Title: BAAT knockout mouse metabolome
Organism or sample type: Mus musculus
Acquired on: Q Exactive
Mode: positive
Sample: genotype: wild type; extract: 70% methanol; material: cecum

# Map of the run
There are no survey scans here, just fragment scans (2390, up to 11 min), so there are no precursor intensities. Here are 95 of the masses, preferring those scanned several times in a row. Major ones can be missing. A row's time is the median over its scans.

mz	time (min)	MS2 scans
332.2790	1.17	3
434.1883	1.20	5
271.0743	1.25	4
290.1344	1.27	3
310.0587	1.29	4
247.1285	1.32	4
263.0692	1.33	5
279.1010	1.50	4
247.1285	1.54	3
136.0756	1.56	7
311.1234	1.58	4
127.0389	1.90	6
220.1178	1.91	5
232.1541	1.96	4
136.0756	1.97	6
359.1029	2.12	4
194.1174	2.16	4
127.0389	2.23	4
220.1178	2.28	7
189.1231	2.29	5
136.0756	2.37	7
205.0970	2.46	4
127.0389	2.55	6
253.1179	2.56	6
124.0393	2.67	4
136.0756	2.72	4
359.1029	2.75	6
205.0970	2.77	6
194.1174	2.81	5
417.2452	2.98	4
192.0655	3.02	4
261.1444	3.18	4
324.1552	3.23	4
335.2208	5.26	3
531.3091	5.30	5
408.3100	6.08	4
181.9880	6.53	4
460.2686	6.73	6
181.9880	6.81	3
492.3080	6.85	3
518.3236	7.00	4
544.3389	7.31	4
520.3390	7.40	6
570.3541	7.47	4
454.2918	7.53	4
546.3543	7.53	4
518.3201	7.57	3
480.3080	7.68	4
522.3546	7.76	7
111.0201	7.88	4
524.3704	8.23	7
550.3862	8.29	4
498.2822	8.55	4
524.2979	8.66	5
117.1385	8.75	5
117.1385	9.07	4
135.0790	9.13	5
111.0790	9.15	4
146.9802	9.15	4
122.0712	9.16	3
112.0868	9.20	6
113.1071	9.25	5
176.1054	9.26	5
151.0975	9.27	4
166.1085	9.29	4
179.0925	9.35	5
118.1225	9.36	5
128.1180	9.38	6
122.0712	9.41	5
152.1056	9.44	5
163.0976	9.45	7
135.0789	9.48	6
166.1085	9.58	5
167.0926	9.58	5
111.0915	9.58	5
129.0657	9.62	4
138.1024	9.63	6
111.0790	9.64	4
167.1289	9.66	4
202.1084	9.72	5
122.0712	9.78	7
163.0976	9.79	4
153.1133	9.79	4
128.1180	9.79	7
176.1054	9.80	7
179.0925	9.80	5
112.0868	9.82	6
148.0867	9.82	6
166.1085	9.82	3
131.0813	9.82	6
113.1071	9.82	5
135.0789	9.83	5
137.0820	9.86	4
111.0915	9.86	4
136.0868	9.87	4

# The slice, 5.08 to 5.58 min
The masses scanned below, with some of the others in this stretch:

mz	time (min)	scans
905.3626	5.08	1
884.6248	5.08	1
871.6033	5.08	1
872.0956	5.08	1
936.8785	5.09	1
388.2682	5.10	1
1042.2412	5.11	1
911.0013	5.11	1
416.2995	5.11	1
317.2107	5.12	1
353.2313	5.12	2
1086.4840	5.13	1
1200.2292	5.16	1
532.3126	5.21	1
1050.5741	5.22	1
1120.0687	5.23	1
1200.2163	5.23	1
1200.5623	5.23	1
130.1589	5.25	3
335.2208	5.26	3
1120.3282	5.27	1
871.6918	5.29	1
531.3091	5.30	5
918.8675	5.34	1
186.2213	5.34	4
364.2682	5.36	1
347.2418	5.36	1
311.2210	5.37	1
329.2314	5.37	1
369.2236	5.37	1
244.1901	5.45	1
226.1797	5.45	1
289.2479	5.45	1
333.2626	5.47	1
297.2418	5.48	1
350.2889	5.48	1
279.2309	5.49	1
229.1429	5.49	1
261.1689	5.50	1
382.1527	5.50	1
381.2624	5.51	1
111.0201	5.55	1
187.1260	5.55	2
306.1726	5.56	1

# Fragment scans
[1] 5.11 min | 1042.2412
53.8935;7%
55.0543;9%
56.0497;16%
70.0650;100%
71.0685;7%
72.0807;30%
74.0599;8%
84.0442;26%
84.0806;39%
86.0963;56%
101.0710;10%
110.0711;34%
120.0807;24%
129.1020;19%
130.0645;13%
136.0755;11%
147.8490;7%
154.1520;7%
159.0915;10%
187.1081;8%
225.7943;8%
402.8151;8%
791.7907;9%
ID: Small ions: 159.0915 C10H11N2+, 136.0755 C8H10NO+, 130.0645 C9H8N+, 129.1020 C6H13N2O+, 120.0807 C8H10N+, 110.0711 C5H8N3+, 101.0710 C4H9N2O+, 86.0963 C5H12N+, 84.0806 C5H10N+, 84.0442 C4H6NO+, 74.0599 C3H8NO+, 72.0807 C4H10N+, 70.0650 C4H8N+, 56.0497 C3H6N+, 55.0543 C4H7+.

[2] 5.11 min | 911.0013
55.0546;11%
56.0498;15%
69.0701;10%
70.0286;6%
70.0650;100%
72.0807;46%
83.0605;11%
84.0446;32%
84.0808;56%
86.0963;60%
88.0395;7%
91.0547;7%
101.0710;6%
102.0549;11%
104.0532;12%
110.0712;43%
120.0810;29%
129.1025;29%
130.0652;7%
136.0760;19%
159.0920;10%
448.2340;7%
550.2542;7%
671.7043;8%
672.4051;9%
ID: Small ions: 159.0920 C10H11N2+, 136.0760 C8H10NO+, 130.0652 C9H8N+, 129.1025 C6H13N2O+, 120.0810 C8H10N+, 110.0712 C5H8N3+, 102.0549 C4H8NO2+, 101.0710 C4H9N2O+, 88.0395 C3H6NO2+, 86.0963 C5H12N+, 84.0808 C5H10N+, 84.0446 C4H6NO+, 83.0605 C4H7N2+, 72.0807 C4H10N+, 70.0650 C4H8N+, 70.0286 C3H4NO+, 69.0701 C5H9+, 56.0498 C3H6N+, 55.0546 C4H7+.

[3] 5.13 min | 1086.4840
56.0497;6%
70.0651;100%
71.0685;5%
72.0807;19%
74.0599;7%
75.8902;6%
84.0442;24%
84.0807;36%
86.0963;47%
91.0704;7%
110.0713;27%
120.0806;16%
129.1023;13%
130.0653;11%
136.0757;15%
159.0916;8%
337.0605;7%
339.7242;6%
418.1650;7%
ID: Small ions: 159.0916 C10H11N2+, 136.0757 C8H10NO+, 130.0653 C9H8N+, 129.1023 C6H13N2O+, 120.0806 C8H10N+, 110.0713 C5H8N3+, 86.0963 C5H12N+, 84.0807 C5H10N+, 84.0442 C4H6NO+, 74.0599 C3H8NO+, 72.0807 C4H10N+, 70.0651 C4H8N+, 56.0497 C3H6N+.

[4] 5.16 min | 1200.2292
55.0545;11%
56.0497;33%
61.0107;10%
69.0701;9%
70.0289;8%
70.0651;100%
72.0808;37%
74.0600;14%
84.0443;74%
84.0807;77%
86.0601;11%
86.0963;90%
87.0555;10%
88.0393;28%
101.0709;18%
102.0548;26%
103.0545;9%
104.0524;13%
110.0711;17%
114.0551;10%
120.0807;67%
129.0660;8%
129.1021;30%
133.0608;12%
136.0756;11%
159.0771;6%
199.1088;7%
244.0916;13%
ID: Small ions: 136.0756 C8H10NO+, 129.1021 C6H13N2O+, 129.0660 C5H9N2O2+, 120.0807 C8H10N+, 114.0551 C5H8NO2+, 110.0711 C5H8N3+, 103.0545 C8H7+, 102.0548 C4H8NO2+, 101.0709 C4H9N2O+, 88.0393 C3H6NO2+, 87.0555 C3H7N2O+, 86.0963 C5H12N+, 86.0601 C4H8NO+, 84.0807 C5H10N+, 84.0443 C4H6NO+, 74.0600 C3H8NO+, 72.0808 C4H10N+, 70.0651 C4H8N+, 70.0289 C3H4NO+, 69.0701 C5H9+, 56.0497 C3H6N+, 55.0545 C4H7+.

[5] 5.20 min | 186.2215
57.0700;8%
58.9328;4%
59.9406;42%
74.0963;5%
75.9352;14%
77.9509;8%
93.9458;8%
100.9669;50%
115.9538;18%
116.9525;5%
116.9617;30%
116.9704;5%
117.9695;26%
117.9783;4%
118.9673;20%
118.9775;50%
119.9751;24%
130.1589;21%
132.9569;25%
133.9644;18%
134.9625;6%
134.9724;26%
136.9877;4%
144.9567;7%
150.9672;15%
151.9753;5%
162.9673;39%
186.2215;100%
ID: Composition C12H28N+; not identified further. Some main peaks are unassigned, so the spectrum may be mixed.

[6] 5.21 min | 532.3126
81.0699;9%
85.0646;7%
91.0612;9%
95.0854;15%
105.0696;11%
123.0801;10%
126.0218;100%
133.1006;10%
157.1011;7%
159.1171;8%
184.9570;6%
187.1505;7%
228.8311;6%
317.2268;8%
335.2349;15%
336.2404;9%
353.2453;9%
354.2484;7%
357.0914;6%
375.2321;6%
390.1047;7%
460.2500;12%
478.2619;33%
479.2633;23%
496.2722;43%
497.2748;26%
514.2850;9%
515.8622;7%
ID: C26H47N2O7S+; most likely C26H43NO7S as [M+NH4]+. No structure assigned. Class: Steroids and steroid derivatives. What was isolated is the M+1 isotope of that ion.

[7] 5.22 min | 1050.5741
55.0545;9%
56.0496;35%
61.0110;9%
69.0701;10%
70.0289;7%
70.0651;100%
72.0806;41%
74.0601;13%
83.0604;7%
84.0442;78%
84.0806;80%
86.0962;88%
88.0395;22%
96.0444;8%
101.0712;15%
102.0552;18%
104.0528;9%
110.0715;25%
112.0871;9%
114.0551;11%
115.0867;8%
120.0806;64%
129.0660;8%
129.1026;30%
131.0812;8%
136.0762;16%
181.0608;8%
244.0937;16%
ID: Small ions: 131.0812 C5H11N2O2+, 129.1026 C6H13N2O+, 129.0660 C5H9N2O2+, 120.0806 C8H10N+, 115.0867 C5H11N2O+, 114.0551 C5H8NO2+, 112.0871 C5H10N3+, 110.0715 C5H8N3+, 102.0552 C4H8NO2+, 101.0712 C4H9N2O+, 96.0444 C5H6NO+, 88.0395 C3H6NO2+, 86.0962 C5H12N+, 84.0806 C5H10N+, 84.0442 C4H6NO+, 83.0604 C4H7N2+, 74.0601 C3H8NO+, 72.0806 C4H10N+, 70.0651 C4H8N+, 70.0289 C3H4NO+, 69.0701 C5H9+, 56.0496 C3H6N+, 55.0545 C4H7+.

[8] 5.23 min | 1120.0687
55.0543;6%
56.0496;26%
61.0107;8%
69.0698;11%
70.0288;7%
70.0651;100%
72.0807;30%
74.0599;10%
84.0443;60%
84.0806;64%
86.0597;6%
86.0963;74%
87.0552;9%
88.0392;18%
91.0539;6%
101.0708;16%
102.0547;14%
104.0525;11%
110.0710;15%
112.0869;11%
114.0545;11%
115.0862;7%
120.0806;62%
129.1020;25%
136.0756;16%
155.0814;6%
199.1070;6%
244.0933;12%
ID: Small ions: 155.0814 C7H11N2O2+, 136.0756 C8H10NO+, 129.1020 C6H13N2O+, 120.0806 C8H10N+, 115.0862 C5H11N2O+, 114.0545 C5H8NO2+, 112.0869 C5H10N3+, 110.0710 C5H8N3+, 102.0547 C4H8NO2+, 101.0708 C4H9N2O+, 91.0539 C7H7+, 88.0392 C3H6NO2+, 87.0552 C3H7N2O+, 86.0963 C5H12N+, 86.0597 C4H8NO+, 84.0806 C5H10N+, 84.0443 C4H6NO+, 74.0599 C3H8NO+, 72.0807 C4H10N+, 70.0651 C4H8N+, 70.0288 C3H4NO+, 69.0698 C5H9+, 56.0496 C3H6N+, 55.0543 C4H7+.

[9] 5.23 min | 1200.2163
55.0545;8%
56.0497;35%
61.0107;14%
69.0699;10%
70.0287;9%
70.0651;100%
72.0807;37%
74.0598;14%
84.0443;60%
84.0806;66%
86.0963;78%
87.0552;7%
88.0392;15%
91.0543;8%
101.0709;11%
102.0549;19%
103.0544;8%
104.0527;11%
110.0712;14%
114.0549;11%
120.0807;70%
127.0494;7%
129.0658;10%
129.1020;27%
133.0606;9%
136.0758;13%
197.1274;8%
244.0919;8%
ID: Small ions: 136.0758 C8H10NO+, 129.1020 C6H13N2O+, 129.0658 C5H9N2O2+, 120.0807 C8H10N+, 114.0549 C5H8NO2+, 110.0712 C5H8N3+, 103.0544 C8H7+, 102.0549 C4H8NO2+, 101.0709 C4H9N2O+, 91.0543 C7H7+, 88.0392 C3H6NO2+, 87.0552 C3H7N2O+, 86.0963 C5H12N+, 84.0806 C5H10N+, 84.0443 C4H6NO+, 74.0598 C3H8NO+, 72.0807 C4H10N+, 70.0651 C4H8N+, 70.0287 C3H4NO+, 69.0699 C5H9+, 56.0497 C3H6N+, 55.0545 C4H7+.

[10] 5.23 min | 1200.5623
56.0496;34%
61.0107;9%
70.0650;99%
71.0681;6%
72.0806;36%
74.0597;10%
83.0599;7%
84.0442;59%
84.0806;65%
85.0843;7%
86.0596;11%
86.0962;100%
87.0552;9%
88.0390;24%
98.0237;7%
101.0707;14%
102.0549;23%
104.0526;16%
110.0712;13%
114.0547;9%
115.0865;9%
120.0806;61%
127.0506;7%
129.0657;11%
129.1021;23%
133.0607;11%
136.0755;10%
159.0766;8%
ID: Small ions: 159.0766 C6H11N2O3+, 136.0755 C8H10NO+, 129.1021 C6H13N2O+, 129.0657 C5H9N2O2+, 127.0506 C5H7N2O2+, 120.0806 C8H10N+, 115.0865 C5H11N2O+, 114.0547 C5H8NO2+, 110.0712 C5H8N3+, 102.0549 C4H8NO2+, 101.0707 C4H9N2O+, 98.0237 C4H4NO2+, 88.0390 C3H6NO2+, 87.0552 C3H7N2O+, 86.0962 C5H12N+, 86.0596 C4H8NO+, 84.0806 C5H10N+, 84.0442 C4H6NO+, 83.0599 C4H7N2+, 74.0597 C3H8NO+, 72.0806 C4H10N+, 70.0650 C4H8N+, 56.0496 C3H6N+.

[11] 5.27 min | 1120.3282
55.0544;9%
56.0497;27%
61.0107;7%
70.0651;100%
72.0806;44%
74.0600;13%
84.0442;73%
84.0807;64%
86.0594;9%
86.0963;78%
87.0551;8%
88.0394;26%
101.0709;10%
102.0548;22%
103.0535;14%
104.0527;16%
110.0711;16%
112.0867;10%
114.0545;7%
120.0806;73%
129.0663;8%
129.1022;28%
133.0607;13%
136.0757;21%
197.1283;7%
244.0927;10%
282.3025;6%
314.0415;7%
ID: Small ions: 136.0757 C8H10NO+, 129.1022 C6H13N2O+, 120.0806 C8H10N+, 114.0545 C5H8NO2+, 112.0867 C5H10N3+, 110.0711 C5H8N3+, 102.0548 C4H8NO2+, 101.0709 C4H9N2O+, 88.0394 C3H6NO2+, 87.0551 C3H7N2O+, 86.0963 C5H12N+, 86.0594 C4H8NO+, 84.0807 C5H10N+, 84.0442 C4H6NO+, 74.0600 C3H8NO+, 72.0806 C4H10N+, 70.0651 C4H8N+, 56.0497 C3H6N+, 55.0544 C4H7+.

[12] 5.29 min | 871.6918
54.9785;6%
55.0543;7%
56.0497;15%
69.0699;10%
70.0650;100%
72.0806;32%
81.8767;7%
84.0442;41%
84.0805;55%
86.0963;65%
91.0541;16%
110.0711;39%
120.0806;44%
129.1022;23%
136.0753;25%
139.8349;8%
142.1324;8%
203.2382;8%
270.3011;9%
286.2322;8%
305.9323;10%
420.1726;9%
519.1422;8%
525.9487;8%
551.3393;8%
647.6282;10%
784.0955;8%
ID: Small ions: 136.0753 C8H10NO+, 129.1022 C6H13N2O+, 120.0806 C8H10N+, 110.0711 C5H8N3+, 91.0541 C7H7+, 86.0963 C5H12N+, 84.0805 C5H10N+, 84.0442 C4H6NO+, 72.0806 C4H10N+, 70.0650 C4H8N+, 69.0699 C5H9+, 56.0497 C3H6N+, 55.0543 C4H7+.

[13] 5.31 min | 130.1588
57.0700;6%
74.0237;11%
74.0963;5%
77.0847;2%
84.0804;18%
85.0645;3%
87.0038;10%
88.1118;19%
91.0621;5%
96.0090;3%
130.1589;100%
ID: Composition C8H20N+; not identified further. May be an in-source fragment.

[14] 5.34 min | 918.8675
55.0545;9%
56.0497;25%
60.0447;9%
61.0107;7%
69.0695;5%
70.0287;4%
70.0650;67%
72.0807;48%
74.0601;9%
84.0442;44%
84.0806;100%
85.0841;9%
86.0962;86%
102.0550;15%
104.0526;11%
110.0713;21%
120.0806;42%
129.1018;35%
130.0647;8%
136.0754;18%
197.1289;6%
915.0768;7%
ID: Small ions: 136.0754 C8H10NO+, 130.0647 C9H8N+, 129.1018 C6H13N2O+, 120.0806 C8H10N+, 110.0713 C5H8N3+, 102.0550 C4H8NO2+, 86.0962 C5H12N+, 84.0806 C5H10N+, 84.0442 C4H6NO+, 74.0601 C3H8NO+, 72.0807 C4H10N+, 70.0650 C4H8N+, 60.0447 C2H6NO+, 56.0497 C3H6N+, 55.0545 C4H7+.

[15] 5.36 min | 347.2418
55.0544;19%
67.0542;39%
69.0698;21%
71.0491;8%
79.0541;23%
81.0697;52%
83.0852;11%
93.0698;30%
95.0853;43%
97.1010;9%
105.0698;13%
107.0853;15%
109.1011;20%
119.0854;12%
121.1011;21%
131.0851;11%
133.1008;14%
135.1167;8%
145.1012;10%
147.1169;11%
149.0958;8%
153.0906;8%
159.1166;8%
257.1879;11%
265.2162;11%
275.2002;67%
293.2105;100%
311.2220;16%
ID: C18H35O6+; most likely C18H34O6 as [M+H]+. No structure assigned. Class: Fatty Acyls.
Assigned peaks: 55.0544 C4H7+; 67.0542 C5H7+; 69.0698 C5H9+; 71.0491 C4H7O+; 79.0541 C6H7+; 81.0697 C6H9+; 83.0852 C6H11+; 93.0698 C7H9+; 95.0853 C7H11+; 97.1010 C7H13+; 105.0698 C8H9+; 107.0853 C8H11+; 109.1011 C8H13+; 119.0854 C9H11+; 121.1011 C9H13+; 131.0851 C10H11+; 133.1008 C10H13+; 135.1167 C10H15+; 145.1012 C11H13+; 147.1169 C11H15+; 149.0958 C10H13O+; 153.0906 C9H13O2+; 159.1166 C12H15+; 265.2162 C17H29O2+; 275.2002 C18H27O2+; 293.2105 C18H29O3+ (loss of 3 H2O); 311.2220 C18H31O4+ (loss of 2 H2O)

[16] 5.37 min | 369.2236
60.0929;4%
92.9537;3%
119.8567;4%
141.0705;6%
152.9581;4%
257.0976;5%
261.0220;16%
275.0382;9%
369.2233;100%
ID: Comes out with scan 15, and together they fit one molecule, C18H34O6, as [M+H]+ there and [M+Na]+ here. That would make the ion C18H34NaO6+.

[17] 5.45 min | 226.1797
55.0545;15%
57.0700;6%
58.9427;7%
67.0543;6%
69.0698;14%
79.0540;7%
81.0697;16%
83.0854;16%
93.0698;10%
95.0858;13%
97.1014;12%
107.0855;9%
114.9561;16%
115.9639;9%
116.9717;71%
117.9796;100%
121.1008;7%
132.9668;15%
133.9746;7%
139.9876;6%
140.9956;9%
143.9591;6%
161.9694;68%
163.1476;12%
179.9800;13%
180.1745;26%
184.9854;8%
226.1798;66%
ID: Composition C13H24NO2+; not identified further. This scan alone may not settle the call. Some main peaks are unassigned, so the spectrum may be mixed.

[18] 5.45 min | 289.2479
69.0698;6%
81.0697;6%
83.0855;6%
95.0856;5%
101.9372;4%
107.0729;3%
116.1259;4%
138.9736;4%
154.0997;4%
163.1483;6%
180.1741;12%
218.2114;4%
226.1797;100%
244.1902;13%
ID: Tentative composition C15H33N2O3+.
Assigned peaks: 69.0698 C5H9+; 81.0697 C6H9+; 83.0855 C6H11+; 95.0856 C7H11+; 163.1483 C12H19+; 180.1741 C12H22N+; 226.1797 C13H24NO2+; 244.1902 C13H26NO3+ (loss of C2H7N)

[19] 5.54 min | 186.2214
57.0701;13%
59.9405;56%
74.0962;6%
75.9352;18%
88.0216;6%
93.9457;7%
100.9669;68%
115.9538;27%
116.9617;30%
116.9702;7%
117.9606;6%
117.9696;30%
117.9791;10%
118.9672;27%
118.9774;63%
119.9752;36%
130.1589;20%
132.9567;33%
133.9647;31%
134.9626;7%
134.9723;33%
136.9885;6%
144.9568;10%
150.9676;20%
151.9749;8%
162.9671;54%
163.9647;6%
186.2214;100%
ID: Composition C12H28N+; not identified further. Some main peaks are unassigned, so the spectrum may be mixed.

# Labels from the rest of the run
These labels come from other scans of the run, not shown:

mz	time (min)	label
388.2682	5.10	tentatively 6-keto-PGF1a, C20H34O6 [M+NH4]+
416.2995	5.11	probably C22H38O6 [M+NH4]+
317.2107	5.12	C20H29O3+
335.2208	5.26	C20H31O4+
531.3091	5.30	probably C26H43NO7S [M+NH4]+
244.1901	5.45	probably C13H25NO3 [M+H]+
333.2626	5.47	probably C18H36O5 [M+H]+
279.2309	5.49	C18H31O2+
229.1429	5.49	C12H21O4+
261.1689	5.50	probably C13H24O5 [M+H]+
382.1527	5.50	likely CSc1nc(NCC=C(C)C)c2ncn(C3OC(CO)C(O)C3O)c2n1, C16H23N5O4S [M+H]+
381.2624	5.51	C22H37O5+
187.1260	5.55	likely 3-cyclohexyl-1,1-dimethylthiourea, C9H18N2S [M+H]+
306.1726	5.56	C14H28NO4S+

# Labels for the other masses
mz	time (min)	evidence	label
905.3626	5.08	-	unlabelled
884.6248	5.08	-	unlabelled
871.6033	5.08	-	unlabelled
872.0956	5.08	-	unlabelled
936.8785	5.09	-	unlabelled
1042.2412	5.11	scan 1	unlabelled
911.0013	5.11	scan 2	unlabelled
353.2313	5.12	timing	probably [M+H-H2O]+ of the molecule that gives 388.2682 (tentatively 6-keto-PGF1a)
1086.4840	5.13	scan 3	unlabelled
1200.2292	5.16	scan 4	unlabelled
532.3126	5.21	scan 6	perhaps an isotope peak of C26H47N2O7S+
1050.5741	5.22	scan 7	unlabelled
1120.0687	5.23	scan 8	unlabelled
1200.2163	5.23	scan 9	unlabelled
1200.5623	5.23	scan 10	unlabelled
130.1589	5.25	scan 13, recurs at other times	probably C8H20N+ (perhaps background, or a peak's tail)
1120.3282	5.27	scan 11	unlabelled
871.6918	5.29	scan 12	unlabelled
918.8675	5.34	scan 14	unlabelled
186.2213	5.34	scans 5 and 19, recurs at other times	probably C12H28N+ (the spectrum may be mixed) (perhaps background, or a peak's tail)
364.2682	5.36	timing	probably [M+NH4]+ of the molecule that gives 347.2418 (C18H34O6)
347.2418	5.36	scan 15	probably C18H34O6 [M+H]+
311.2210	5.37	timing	probably [M+H-2H2O]+ of the molecule that gives 347.2418 (C18H34O6)
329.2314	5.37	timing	probably [M+H-H2O]+ of the molecule that gives 347.2418 (C18H34O6)
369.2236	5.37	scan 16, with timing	probably [M+Na]+ of the molecule that gives 347.2418 (C18H34O6)
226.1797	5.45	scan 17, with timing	probably [M+H-H2O]+ of the molecule that gives 244.1901 (C13H25NO3)
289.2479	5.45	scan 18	tentatively C15H33N2O3+
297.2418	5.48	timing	probably [M+H-2H2O]+ of the molecule that gives 333.2626 (C18H36O5)
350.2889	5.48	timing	probably [M+NH4]+ of the molecule that gives 333.2626 (C18H36O5)
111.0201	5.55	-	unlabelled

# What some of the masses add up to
- At 5.10 min, 2 masses probably come from one molecule, tentatively 6-keto-PGF1a (C20H34O6): 388.2682 [M+NH4]+ and 353.2313 [M+H-H2O]+.
- At 5.36 min, 5 masses probably come from one molecule, C18H34O6: 347.2418 [M+H]+, 369.2236 [M+Na]+, 364.2682 [M+NH4]+, 329.2314 [M+H-H2O]+ and 311.2210 [M+H-2H2O]+.
- At 5.45 min, 2 masses probably come from one molecule, C13H25NO3: 244.1901 [M+H]+ and 226.1797 [M+H-H2O]+.
- At 5.47 min, 3 masses probably come from one molecule, C18H36O5: 333.2626 [M+H]+, 350.2889 [M+NH4]+ and 297.2418 [M+H-2H2O]+.